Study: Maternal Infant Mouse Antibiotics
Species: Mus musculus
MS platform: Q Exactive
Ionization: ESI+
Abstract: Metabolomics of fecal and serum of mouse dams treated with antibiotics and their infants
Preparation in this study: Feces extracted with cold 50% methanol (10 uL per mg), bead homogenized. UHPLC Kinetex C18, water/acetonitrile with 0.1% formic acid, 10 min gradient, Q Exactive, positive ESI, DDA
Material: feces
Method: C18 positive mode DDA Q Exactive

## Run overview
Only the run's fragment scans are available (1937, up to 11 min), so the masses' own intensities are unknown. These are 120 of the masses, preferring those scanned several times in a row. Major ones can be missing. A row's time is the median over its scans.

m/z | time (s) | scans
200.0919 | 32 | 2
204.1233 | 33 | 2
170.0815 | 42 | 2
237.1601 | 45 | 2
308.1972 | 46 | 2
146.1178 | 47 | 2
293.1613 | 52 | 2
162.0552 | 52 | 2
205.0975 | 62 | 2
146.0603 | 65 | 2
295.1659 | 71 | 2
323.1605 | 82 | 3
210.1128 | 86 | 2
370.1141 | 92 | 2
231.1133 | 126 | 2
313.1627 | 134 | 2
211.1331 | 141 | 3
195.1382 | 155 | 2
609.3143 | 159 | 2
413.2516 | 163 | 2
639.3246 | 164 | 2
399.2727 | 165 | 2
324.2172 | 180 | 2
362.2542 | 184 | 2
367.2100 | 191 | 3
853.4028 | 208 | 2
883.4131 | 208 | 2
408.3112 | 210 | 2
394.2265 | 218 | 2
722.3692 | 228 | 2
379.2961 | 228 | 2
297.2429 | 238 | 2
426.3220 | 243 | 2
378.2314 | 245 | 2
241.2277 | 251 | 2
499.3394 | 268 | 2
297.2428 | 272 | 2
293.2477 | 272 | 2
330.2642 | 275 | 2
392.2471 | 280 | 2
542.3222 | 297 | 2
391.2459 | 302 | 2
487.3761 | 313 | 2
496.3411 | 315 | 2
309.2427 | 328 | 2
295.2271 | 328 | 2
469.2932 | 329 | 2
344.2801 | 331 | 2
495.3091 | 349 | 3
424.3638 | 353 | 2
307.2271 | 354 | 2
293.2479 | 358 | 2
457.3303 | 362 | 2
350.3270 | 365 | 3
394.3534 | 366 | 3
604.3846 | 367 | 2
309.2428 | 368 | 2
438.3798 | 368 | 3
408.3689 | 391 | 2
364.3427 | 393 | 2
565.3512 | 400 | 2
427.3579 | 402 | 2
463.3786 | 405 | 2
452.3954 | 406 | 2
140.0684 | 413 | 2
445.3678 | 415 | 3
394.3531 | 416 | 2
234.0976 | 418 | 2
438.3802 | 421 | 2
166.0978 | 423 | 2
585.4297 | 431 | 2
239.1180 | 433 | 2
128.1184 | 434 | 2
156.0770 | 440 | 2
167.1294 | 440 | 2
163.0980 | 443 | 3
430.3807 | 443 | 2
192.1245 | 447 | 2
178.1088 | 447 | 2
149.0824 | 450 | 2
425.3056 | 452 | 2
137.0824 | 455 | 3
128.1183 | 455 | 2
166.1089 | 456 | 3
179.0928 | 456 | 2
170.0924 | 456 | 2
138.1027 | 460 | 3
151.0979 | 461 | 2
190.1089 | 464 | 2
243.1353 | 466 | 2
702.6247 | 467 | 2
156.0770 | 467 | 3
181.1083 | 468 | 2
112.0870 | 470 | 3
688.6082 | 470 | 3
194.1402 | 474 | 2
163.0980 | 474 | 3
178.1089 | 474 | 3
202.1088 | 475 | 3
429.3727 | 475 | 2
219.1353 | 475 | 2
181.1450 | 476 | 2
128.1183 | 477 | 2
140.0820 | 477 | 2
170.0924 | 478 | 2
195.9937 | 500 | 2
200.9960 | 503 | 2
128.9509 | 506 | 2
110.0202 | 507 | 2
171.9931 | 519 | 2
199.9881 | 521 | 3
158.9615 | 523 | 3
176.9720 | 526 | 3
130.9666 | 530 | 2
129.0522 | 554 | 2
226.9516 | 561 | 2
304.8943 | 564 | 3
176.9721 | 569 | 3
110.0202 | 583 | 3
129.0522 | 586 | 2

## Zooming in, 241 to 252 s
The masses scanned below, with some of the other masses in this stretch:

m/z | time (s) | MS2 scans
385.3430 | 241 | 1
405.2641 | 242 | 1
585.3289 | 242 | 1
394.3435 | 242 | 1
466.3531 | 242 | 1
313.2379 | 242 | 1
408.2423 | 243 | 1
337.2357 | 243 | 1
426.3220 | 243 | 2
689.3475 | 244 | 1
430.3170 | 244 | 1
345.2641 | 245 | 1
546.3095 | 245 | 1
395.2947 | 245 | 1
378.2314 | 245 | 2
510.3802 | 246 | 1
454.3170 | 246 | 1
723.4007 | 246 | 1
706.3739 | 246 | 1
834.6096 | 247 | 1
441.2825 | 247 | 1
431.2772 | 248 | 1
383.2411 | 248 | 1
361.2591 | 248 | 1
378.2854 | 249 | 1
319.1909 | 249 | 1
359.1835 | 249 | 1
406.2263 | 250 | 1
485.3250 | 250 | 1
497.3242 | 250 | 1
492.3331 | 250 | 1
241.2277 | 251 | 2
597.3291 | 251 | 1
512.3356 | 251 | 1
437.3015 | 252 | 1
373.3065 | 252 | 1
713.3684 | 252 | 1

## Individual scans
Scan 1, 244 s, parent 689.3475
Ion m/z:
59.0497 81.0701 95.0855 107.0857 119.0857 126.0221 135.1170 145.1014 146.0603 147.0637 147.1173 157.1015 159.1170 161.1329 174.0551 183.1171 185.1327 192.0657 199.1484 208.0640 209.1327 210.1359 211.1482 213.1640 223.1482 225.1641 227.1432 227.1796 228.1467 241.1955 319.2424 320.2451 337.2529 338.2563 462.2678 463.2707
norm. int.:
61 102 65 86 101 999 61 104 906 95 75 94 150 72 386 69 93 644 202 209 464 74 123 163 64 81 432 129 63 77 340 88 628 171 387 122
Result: Small ions: 161.1329 C12H17+, 159.1170 C12H15+, 157.1015 C12H13+, 147.1173 C11H15+, 145.1014 C11H13+, 135.1170 C10H15+, 119.0857 C9H11+, 107.0857 C8H11+, 95.0855 C7H11+, 81.0701 C6H9+, 59.0497 C3H7O+.

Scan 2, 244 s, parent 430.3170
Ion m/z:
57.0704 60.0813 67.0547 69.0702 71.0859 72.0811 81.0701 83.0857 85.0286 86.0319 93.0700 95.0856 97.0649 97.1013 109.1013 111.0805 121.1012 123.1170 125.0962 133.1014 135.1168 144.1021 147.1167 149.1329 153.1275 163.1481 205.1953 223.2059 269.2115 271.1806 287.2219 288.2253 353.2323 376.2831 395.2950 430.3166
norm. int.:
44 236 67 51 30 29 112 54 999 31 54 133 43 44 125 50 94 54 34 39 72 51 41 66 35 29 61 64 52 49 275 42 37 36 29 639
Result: CAR 16:1;O2, C23H43NO6, [M+H]+; acylcarnitine by its class-specific fragments.
Annotated peaks: m/z 430.3166 C23H44NO6+ precursor; m/z 287.2219 C16H31O4+; m/z 269.2115 C16H29O3+; m/z 223.2059 C15H27O+; m/z 205.1953 C15H25+; m/z 149.1329 C11H17+; m/z 147.1167 C11H15+; m/z 144.1021 C7H14NO2+; m/z 135.1168 C10H15+; m/z 123.1170 C9H15+; m/z 121.1012 C9H13+; m/z 111.0805 C7H11O+; m/z 109.1013 C8H13+; m/z 97.1013 C7H13+; m/z 97.0649 C6H9O+; m/z 95.0856 C7H11+; m/z 93.0700 C7H9+; m/z 85.0286 C4H5O2+; m/z 83.0857 C6H11+; m/z 81.0701 C6H9+; m/z 69.0702 C5H9+; m/z 67.0547 C5H7+; m/z 60.0813 C3H10N+; m/z 57.0704 C4H9+

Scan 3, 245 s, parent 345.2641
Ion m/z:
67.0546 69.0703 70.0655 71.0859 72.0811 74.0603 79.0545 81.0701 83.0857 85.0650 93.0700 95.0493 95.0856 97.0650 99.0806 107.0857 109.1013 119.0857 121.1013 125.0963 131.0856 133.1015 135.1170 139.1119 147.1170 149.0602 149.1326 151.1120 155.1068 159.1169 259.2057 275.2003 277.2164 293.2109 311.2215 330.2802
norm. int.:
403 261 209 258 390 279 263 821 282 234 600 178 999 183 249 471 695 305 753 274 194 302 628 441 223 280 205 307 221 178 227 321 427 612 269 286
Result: Small ions: 155.1068 C9H15O2+, 139.1119 C9H15O+, 135.1170 C10H15+, 133.1015 C10H13+, 131.0856 C10H11+, 125.0963 C8H13O+, 121.1013 C9H13+, 119.0857 C9H11+, 109.1013 C8H13+, 107.0857 C8H11+, 99.0806 C6H11O+, 97.0650 C6H9O+, 95.0856 C7H11+, 95.0493 C6H7O+, 93.0700 C7H9+, 85.0650 C5H9O+, 83.0857 C6H11+, 81.0701 C6H9+, 79.0545 C6H7+, 74.0603 C3H8NO+, 72.0811 C4H10N+, 71.0859 C5H11+, 70.0655 C4H8N+, 69.0703 C5H9+, 67.0546 C5H7+. Commonly read as 70.0655 (proline immonium), though other structures fit.

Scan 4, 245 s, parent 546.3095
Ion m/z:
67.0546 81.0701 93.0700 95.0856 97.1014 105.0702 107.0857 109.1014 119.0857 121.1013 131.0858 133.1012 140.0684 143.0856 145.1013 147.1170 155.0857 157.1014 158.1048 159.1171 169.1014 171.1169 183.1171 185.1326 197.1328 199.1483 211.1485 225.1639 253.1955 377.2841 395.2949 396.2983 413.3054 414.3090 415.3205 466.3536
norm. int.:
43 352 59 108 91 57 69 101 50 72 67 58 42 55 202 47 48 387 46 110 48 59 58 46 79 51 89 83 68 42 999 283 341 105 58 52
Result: Likely formula C27H44O8S ([M+NH4]+, ion C27H48NO8S+).

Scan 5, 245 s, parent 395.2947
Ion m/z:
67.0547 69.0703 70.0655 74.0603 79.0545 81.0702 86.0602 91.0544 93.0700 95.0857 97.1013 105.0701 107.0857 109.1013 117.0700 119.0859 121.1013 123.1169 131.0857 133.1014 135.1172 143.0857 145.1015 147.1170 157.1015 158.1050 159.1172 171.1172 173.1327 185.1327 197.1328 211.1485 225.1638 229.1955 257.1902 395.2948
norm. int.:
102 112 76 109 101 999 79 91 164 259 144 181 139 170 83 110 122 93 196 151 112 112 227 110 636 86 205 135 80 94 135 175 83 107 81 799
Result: Ion formula C27H39O2+; adduct and structure open. (p = 1.00).
Annotated peaks: m/z 395.2948 C27H39O2+ precursor; m/z 257.1902 C18H25O+; m/z 229.1955 C17H25+; m/z 225.1638 C17H21+; m/z 211.1485 C16H19+; m/z 197.1328 C15H17+; m/z 185.1327 C14H17+; m/z 173.1327 C13H17+; m/z 171.1172 C13H15+; m/z 159.1172 C12H15+; m/z 157.1015 C12H13+; m/z 147.1170 C11H15+; m/z 145.1015 C11H13+; m/z 143.0857 C11H11+; m/z 135.1172 C10H15+; m/z 133.1014 C10H13+; m/z 131.0857 C10H11+; m/z 123.1169 C9H15+; m/z 121.1013 C9H13+; m/z 119.0859 C9H11+; m/z 117.0700 C9H9+; m/z 109.1013 C8H13+; m/z 107.0857 C8H11+; m/z 105.0701 C8H9+; m/z 97.1013 C7H13+; m/z 95.0857 C7H11+; m/z 93.0700 C7H9+; m/z 91.0544 C7H7+; m/z 81.0702 C6H9+; m/z 79.0545 C6H7+; m/z 69.0703 C5H9+; m/z 67.0547 C5H7+

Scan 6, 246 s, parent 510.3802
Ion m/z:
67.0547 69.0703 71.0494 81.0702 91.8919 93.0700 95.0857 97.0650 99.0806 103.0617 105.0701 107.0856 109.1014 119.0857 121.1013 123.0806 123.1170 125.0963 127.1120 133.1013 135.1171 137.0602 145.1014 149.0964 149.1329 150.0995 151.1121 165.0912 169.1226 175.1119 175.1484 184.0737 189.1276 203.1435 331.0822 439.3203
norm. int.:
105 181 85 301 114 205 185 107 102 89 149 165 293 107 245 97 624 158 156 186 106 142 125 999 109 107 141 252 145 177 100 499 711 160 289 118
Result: Formula candidates: C29H52NO6+, score 0.66. Under C29H52NO6+: assigned ions: 439.3203 C29H43O3+, 203.1435 C14H19O+, 189.1276 C13H17O+, 175.1484 C13H19+, 175.1119 C12H15O+, 169.1226 C10H17O2+, 165.0912 C10H13O2+, 151.1121 C10H15O+, 149.1329 C11H17+, 149.0964 C10H13O+, 145.1014 C11H13+, 137.0602 C8H9O2+, 135.1171 C10H15+, 133.1013 C10H13+, 127.1120 C8H15O+, 125.0963 C8H13O+, 123.1170 C9H15+, 123.0806 C8H11O+, 121.1013 C9H13+, 119.0857 C9H11+, 109.1014 C8H13+, 107.0856 C8H11+, 105.0701 C8H9+, 99.0806 C6H11O+, 97.0650 C6H9O+, 95.0857 C7H11+, 93.0700 C7H9+, 81.0702 C6H9+, 71.0494 C4H7O+, 69.0703 C5H9+, 67.0547 C5H7+.

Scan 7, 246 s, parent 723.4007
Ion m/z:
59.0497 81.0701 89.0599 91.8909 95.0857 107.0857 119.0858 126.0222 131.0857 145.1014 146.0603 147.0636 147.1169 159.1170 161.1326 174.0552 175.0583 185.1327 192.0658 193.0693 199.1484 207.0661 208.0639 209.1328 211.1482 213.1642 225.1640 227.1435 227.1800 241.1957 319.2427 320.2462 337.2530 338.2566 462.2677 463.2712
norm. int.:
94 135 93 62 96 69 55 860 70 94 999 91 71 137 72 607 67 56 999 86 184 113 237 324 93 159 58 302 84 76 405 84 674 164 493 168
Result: Small ions: 161.1326 C12H17+, 159.1170 C12H15+, 147.1169 C11H15+, 145.1014 C11H13+, 131.0857 C10H11+, 119.0858 C9H11+, 107.0857 C8H11+, 95.0857 C7H11+, 89.0599 C4H9O2+, 81.0701 C6H9+, 59.0497 C3H7O+.

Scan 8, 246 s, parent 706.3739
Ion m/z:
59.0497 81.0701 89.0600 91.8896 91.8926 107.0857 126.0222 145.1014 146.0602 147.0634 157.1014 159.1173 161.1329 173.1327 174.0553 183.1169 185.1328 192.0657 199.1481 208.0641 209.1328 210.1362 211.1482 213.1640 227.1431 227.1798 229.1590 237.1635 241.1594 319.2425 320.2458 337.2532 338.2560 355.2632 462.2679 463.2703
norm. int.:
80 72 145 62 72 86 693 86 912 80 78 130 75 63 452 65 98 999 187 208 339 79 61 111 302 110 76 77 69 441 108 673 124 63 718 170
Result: Tentative composition C36H56N3O9S+. (p = 0.56).
Annotated peaks: m/z 462.2679 C26H40NO4S+; m/z 355.2632 C24H35O2+; m/z 241.1594 C17H21O+; m/z 229.1590 C16H21O+; m/z 227.1798 C17H23+; m/z 227.1431 C16H19O+; m/z 213.1640 C16H21+; m/z 211.1482 C16H19+; m/z 208.0641 C7H14NO4S+; m/z 199.1481 C15H19+; m/z 192.0657 C10H10NO3+; m/z 185.1328 C14H17+; m/z 183.1169 C14H15+; m/z 174.0553 C10H8NO2+; m/z 173.1327 C13H17+; m/z 161.1329 C12H17+; m/z 159.1173 C12H15+; m/z 157.1014 C12H13+; m/z 146.0602 C9H8NO+; m/z 145.1014 C11H13+; m/z 126.0222 C2H8NO3S+; m/z 107.0857 C8H11+; m/z 81.0701 C6H9+; m/z 59.0497 C3H7O+

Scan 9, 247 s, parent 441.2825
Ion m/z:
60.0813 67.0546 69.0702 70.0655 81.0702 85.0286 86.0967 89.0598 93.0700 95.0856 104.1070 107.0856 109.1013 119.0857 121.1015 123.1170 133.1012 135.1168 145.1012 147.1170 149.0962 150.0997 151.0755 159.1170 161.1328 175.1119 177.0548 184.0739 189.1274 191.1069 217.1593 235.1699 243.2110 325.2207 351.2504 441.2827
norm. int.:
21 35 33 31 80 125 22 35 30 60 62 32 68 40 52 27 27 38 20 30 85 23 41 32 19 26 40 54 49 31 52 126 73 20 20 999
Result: Small ions: 161.1328 C12H17+, 159.1170 C12H15+, 149.0962 C10H13O+, 147.1170 C11H15+, 145.1012 C11H13+, 135.1168 C10H15+, 133.1012 C10H13+, 123.1170 C9H15+, 121.1015 C9H13+, 119.0857 C9H11+, 109.1013 C8H13+, 107.0856 C8H11+, 104.1070 C5H14NO+, 95.0856 C7H11+, 93.0700 C7H9+, 89.0598 C4H9O2+, 86.0967 C5H12N+, 85.0286 C4H5O2+, 81.0702 C6H9+, 70.0655 C4H8N+, 69.0702 C5H9+, 67.0546 C5H7+, 60.0813 C3H10N+. Commonly read as 104.1070 (choline), 89.0598 (polyethylene glycol unit), 85.0286 (the acylcarnitine marker), though other structures fit.

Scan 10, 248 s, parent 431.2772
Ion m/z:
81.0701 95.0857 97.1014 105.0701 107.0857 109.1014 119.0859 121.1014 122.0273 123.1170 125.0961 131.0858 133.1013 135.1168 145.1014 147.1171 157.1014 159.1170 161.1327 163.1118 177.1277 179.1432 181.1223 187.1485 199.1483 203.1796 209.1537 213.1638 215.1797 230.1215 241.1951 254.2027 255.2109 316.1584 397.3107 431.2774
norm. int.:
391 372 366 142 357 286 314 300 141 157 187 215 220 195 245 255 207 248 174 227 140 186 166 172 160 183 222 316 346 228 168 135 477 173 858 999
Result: Tentative composition C24H40NaO5+. (p = 0.88). Class: Steroids and steroid derivatives.
Annotated peaks: m/z 431.2774 C24H40NaO5+ precursor; m/z 255.2109 C19H27+; m/z 241.1951 C18H25+; m/z 215.1797 C16H23+; m/z 213.1638 C16H21+; m/z 209.1537 C13H21O2+; m/z 203.1796 C15H23+; m/z 199.1483 C15H19+; m/z 187.1485 C14H19+; m/z 181.1223 C11H17O2+; m/z 179.1432 C12H19O+; m/z 177.1277 C12H17O+; m/z 163.1118 C11H15O+; m/z 161.1327 C12H17+; m/z 159.1170 C12H15+; m/z 157.1014 C12H13+; m/z 147.1171 C11H15+; m/z 145.1014 C11H13+; m/z 135.1168 C10H15+; m/z 133.1013 C10H13+; m/z 131.0858 C10H11+; m/z 125.0961 C8H13O+; m/z 123.1170 C9H15+; m/z 121.1014 C9H13+; m/z 119.0859 C9H11+; m/z 109.1014 C8H13+; m/z 107.0857 C8H11+; m/z 105.0701 C8H9+; m/z 97.1014 C7H13+; m/z 95.0857 C7H11+; m/z 81.0701 C6H9+

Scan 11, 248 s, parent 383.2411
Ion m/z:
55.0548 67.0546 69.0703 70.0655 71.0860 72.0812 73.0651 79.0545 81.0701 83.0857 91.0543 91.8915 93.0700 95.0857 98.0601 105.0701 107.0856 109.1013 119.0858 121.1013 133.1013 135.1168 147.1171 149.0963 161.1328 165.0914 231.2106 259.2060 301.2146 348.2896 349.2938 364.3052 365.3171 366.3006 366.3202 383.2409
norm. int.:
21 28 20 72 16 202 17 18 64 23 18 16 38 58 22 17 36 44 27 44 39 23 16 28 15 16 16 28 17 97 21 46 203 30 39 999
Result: Small ions: 165.0914 C10H13O2+, 161.1328 C12H17+, 149.0963 C10H13O+, 147.1171 C11H15+, 135.1168 C10H15+, 133.1013 C10H13+, 121.1013 C9H13+, 119.0858 C9H11+, 109.1013 C8H13+, 107.0856 C8H11+, 105.0701 C8H9+, 98.0601 C5H8NO+, 95.0857 C7H11+, 93.0700 C7H9+, 91.0543 C7H7+, 83.0857 C6H11+, 81.0701 C6H9+, 79.0545 C6H7+, 73.0651 C4H9O+, 72.0812 C4H10N+, 71.0860 C5H11+, 70.0655 C4H8N+, 69.0703 C5H9+, 67.0546 C5H7+. Commonly read as 70.0655 (proline immonium), though other structures fit.

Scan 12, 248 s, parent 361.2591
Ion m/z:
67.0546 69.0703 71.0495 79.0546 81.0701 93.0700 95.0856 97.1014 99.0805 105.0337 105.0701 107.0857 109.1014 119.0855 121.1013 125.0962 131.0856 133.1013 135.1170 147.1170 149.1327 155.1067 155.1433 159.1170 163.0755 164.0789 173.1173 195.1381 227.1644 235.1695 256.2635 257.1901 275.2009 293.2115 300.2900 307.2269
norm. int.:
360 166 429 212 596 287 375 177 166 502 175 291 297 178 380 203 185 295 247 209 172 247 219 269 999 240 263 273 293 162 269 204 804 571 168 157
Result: Tentatively the lipid FA 18:1;O4 methyl ester (C19H36O6, [M+H]+). (p = 0.56).
Annotated peaks: m/z 307.2269 C19H31O3+; m/z 293.2115 C18H29O3+; m/z 275.2009 C18H27O2+; m/z 257.1901 C18H25O+; m/z 227.1644 C13H23O3+; m/z 195.1381 C12H19O2+; m/z 173.1173 C9H17O3+; m/z 163.0755 C10H11O2+; m/z 159.1170 C12H15+; m/z 155.1433 C10H19O+; m/z 155.1067 C9H15O2+; m/z 149.1327 C11H17+; m/z 147.1170 C11H15+; m/z 135.1170 C10H15+; m/z 133.1013 C10H13+; m/z 131.0856 C10H11+; m/z 125.0962 C8H13O+; m/z 121.1013 C9H13+; m/z 119.0855 C9H11+; m/z 109.1014 C8H13+; m/z 107.0857 C8H11+; m/z 105.0701 C8H9+; m/z 105.0337 C7H5O+; m/z 99.0805 C6H11O+; m/z 97.1014 C7H13+; m/z 95.0856 C7H11+; m/z 93.0700 C7H9+; m/z 81.0701 C6H9+; m/z 79.0546 C6H7+; m/z 71.0495 C4H7O+; m/z 69.0703 C5H9+; m/z 67.0546 C5H7+

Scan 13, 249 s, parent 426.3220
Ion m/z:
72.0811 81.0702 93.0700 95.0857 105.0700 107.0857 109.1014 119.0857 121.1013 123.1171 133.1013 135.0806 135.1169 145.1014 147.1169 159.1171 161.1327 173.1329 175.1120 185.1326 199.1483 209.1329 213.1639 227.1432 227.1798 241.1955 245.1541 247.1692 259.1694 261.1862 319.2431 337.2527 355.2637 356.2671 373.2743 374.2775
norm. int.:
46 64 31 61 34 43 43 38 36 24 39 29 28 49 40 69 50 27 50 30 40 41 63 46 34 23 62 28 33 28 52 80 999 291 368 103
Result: Putatively cholic acid (C24H40O5, [M+NH4]+): CC(CCC(=O)O)C1CCC2C3C(O)CC4CC(O)CCC4(C)C3CC(O)C12C.
Annotated peaks: m/z 373.2743 C24H37O3+; m/z 355.2637 C24H35O2+; m/z 337.2527 C24H33O+; m/z 227.1798 C17H23+; m/z 227.1432 C16H19O+; m/z 213.1639 C16H21+; m/z 209.1329 C16H17+; m/z 199.1483 C15H19+; m/z 185.1326 C14H17+; m/z 173.1329 C13H17+; m/z 161.1327 C12H17+; m/z 159.1171 C12H15+; m/z 147.1169 C11H15+; m/z 145.1014 C11H13+; m/z 135.1169 C10H15+; m/z 133.1013 C10H13+; m/z 121.1013 C9H13+; m/z 119.0857 C9H11+; m/z 107.0857 C8H11+; m/z 105.0700 C8H9+; m/z 95.0857 C7H11+; m/z 93.0700 C7H9+; m/z 81.0702 C6H9+

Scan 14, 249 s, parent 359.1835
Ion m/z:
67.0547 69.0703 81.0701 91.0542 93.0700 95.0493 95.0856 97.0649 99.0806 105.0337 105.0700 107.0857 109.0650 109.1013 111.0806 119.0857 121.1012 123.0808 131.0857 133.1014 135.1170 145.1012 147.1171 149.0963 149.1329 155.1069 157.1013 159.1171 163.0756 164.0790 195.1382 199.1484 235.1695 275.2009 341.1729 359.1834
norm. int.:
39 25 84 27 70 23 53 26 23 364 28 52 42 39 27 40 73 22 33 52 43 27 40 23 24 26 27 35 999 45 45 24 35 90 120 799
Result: Tentative composition C19H28NaO5+. The call may need more than this one scan. (p = 0.56).
Annotated peaks: m/z 359.1834 C19H28NaO5+ precursor; m/z 341.1729 C19H26NaO4+; m/z 275.2009 C18H27O2+; m/z 195.1382 C12H19O2+; m/z 163.0756 C10H11O2+; m/z 135.1170 C10H15+; m/z 133.1014 C10H13+; m/z 121.1012 C9H13+; m/z 119.0857 C9H11+; m/z 109.0650 C7H9O+; m/z 107.0857 C8H11+; m/z 105.0337 C7H5O+; m/z 95.0856 C7H11+; m/z 93.0700 C7H9+; m/z 81.0701 C6H9+

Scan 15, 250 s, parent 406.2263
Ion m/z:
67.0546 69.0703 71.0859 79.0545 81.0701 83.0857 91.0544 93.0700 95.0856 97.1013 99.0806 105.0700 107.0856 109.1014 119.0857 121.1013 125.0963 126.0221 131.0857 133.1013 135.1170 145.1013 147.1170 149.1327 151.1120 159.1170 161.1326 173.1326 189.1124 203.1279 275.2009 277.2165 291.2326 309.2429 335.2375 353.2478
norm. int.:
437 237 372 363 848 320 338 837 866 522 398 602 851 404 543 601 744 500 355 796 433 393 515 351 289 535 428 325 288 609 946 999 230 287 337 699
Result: Level 4: C19H36NO6S+.
Annotated peaks: m/z 309.2429 C19H33O3+; m/z 277.2165 C18H29O2+; m/z 275.2009 C18H27O2+; m/z 203.1279 C10H19O4+; m/z 189.1124 C9H17O4+; m/z 173.1326 C13H17+; m/z 161.1326 C12H17+; m/z 159.1170 C12H15+; m/z 151.1120 C10H15O+; m/z 149.1327 C11H17+; m/z 147.1170 C11H15+; m/z 145.1013 C11H13+; m/z 135.1170 C10H15+; m/z 133.1013 C10H13+; m/z 131.0857 C10H11+; m/z 126.0221 C2H8NO3S+; m/z 125.0963 C8H13O+; m/z 121.1013 C9H13+; m/z 119.0857 C9H11+; m/z 109.1014 C8H13+; m/z 107.0856 C8H11+; m/z 105.0700 C8H9+; m/z 99.0806 C6H11O+; m/z 97.1013 C7H13+; m/z 95.0856 C7H11+; m/z 93.0700 C7H9+; m/z 91.0544 C7H7+; m/z 83.0857 C6H11+; m/z 81.0701 C6H9+; m/z 79.0545 C6H7+; m/z 71.0859 C5H11+; m/z 69.0703 C5H9+; m/z 67.0546 C5H7+

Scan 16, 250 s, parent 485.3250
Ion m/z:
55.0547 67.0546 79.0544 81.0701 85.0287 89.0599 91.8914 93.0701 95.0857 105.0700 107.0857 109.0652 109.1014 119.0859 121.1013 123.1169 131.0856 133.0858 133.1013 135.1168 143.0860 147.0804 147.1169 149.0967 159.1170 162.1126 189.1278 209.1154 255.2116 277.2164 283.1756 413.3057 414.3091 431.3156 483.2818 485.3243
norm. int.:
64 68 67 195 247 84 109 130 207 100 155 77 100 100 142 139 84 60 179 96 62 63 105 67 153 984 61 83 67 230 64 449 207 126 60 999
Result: Tentative composition C30H45O5+. This scan alone may not settle the call. (p = 0.73).
Annotated peaks: m/z 485.3243 C30H45O5+ precursor; m/z 431.3156 C27H43O4+; m/z 413.3057 C27H41O3+; m/z 277.2164 C18H29O2+; m/z 255.2116 C19H27+; m/z 189.1278 C13H17O+; m/z 159.1170 C12H15+; m/z 149.0967 C10H13O+; m/z 147.1169 C11H15+; m/z 147.0804 C10H11O+; m/z 143.0860 C11H11+; m/z 135.1168 C10H15+; m/z 133.1013 C10H13+; m/z 131.0856 C10H11+; m/z 123.1169 C9H15+; m/z 121.1013 C9H13+; m/z 119.0859 C9H11+; m/z 109.1014 C8H13+; m/z 109.0652 C7H9O+; m/z 107.0857 C8H11+; m/z 105.0700 C8H9+; m/z 95.0857 C7H11+; m/z 93.0701 C7H9+; m/z 85.0287 C4H5O2+; m/z 81.0701 C6H9+; m/z 79.0544 C6H7+; m/z 67.0546 C5H7+; m/z 55.0547 C4H7+

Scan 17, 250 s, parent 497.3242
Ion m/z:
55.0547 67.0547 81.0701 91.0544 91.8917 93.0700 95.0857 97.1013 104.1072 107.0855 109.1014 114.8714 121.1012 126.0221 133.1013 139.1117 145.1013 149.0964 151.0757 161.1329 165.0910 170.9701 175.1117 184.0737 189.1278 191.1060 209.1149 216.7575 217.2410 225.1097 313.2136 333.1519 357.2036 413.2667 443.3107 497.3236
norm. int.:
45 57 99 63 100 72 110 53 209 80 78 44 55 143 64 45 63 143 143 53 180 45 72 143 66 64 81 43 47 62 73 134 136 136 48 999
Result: Small ions: 161.1329 C12H17+, 151.0757 C9H11O2+, 149.0964 C10H13O+, 145.1013 C11H13+, 139.1117 C9H15O+, 133.1013 C10H13+, 121.1012 C9H13+, 109.1014 C8H13+, 107.0855 C8H11+, 104.1072 C5H14NO+, 97.1013 C7H13+, 95.0857 C7H11+, 93.0700 C7H9+, 91.0544 C7H7+, 81.0701 C6H9+, 67.0547 C5H7+, 55.0547 C4H7+. Commonly read as 104.1072 (choline), 91.0544 (benzyl or tropylium), though other structures fit.

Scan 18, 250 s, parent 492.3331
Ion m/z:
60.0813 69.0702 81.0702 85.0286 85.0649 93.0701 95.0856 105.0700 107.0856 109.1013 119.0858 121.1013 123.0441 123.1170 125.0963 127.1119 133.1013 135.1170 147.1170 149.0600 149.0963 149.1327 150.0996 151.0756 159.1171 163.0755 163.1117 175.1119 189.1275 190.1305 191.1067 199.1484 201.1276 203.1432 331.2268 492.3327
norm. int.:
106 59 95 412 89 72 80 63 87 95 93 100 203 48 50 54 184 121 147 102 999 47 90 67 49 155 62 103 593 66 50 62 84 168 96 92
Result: Likely formula C28H45NO6 ([M+H]+, ion C28H46NO6+). This scan alone may not settle the call. (p = 0.83).
Annotated peaks: m/z 492.3327 C28H46NO6+ precursor; m/z 331.2268 C21H31O3+; m/z 203.1432 C14H19O+; m/z 201.1276 C14H17O+; m/z 199.1484 C15H19+; m/z 191.1067 C12H15O2+; m/z 189.1275 C13H17O+; m/z 175.1119 C12H15O+; m/z 163.1117 C11H15O+; m/z 163.0755 C10H11O2+; m/z 159.1171 C12H15+; m/z 151.0756 C9H11O2+; m/z 149.1327 C11H17+; m/z 149.0963 C10H13O+; m/z 149.0600 C9H9O2+; m/z 147.1170 C11H15+; m/z 135.1170 C10H15+; m/z 133.1013 C10H13+; m/z 127.1119 C8H15O+; m/z 125.0963 C8H13O+; m/z 123.1170 C9H15+; m/z 123.0441 C7H7O2+; m/z 121.1013 C9H13+; m/z 119.0858 C9H11+; m/z 109.1013 C8H13+; m/z 107.0856 C8H11+; m/z 105.0700 C8H9+; m/z 95.0856 C7H11+; m/z 93.0701 C7H9+; m/z 85.0649 C5H9O+; m/z 85.0286 C4H5O2+; m/z 81.0702 C6H9+; m/z 69.0702 C5H9+; m/z 60.0813 C3H10N+
Ranked candidates for C28H45NO6 [M+H]+: C[N+](C)(C)CC(CC(=O)[O-])OC(=O)CCCCCC=CCCCCCCCc1cc(O)cc(O)c1 (in silico) (0.14); other (0.86)

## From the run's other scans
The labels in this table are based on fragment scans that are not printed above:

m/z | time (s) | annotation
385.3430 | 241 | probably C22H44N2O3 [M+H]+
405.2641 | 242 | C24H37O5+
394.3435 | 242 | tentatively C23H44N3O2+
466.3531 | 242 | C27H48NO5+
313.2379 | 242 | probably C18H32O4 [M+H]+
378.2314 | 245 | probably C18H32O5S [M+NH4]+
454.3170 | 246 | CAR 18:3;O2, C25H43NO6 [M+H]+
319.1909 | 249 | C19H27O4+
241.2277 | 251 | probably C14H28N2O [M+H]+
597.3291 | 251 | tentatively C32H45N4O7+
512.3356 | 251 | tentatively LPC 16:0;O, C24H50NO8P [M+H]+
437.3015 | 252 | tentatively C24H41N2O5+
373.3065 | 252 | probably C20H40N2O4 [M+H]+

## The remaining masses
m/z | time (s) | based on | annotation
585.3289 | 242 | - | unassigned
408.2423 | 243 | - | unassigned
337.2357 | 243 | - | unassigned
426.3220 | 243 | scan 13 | putatively cholic acid, C24H40O5 [M+NH4]+
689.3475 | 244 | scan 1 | unassigned
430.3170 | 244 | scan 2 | CAR 16:1;O2, C23H43NO6 [M+H]+
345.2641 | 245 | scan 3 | unassigned
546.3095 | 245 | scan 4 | probably C27H44O8S [M+NH4]+
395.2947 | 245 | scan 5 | C27H39O2+
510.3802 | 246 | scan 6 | unassigned
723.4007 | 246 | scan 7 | unassigned
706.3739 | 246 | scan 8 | tentatively C36H56N3O9S+
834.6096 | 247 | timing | probably [2M+NH4]+ of the molecule that gives 426.3220 (putatively cholic acid)
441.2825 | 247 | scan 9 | unassigned
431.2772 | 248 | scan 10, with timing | probably [M+Na]+ of the molecule that gives 426.3220 (putatively cholic acid)
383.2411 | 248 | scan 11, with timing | probably [M+Na]+ of the molecule that gives 361.2591 (tentatively FA 18:1;O4 methyl ester)
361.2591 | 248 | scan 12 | tentatively FA 18:1;O4 methyl ester, C19H36O6 [M+H]+
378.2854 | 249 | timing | probably [M+NH4]+ of the molecule that gives 361.2591 (tentatively FA 18:1;O4 methyl ester)
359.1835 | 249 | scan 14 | tentatively C19H28NaO5+
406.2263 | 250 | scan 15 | C19H36NO6S+
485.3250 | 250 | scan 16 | tentatively C30H45O5+
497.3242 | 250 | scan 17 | unassigned
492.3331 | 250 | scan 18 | probably C28H45NO6 [M+H]+
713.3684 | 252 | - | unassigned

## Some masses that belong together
- At 243 s, 3 masses probably come from one molecule, putatively cholic acid (C24H40O5): 426.3220 [M+NH4]+, 431.2772 [M+Na]+ and 834.6096 [2M+NH4]+.
- At 248 s, 3 masses probably come from one molecule, tentatively FA 18:1;O4 methyl ester (C19H36O6): 361.2591 [M+H]+, 383.2411 [M+Na]+ and 378.2854 [M+NH4]+.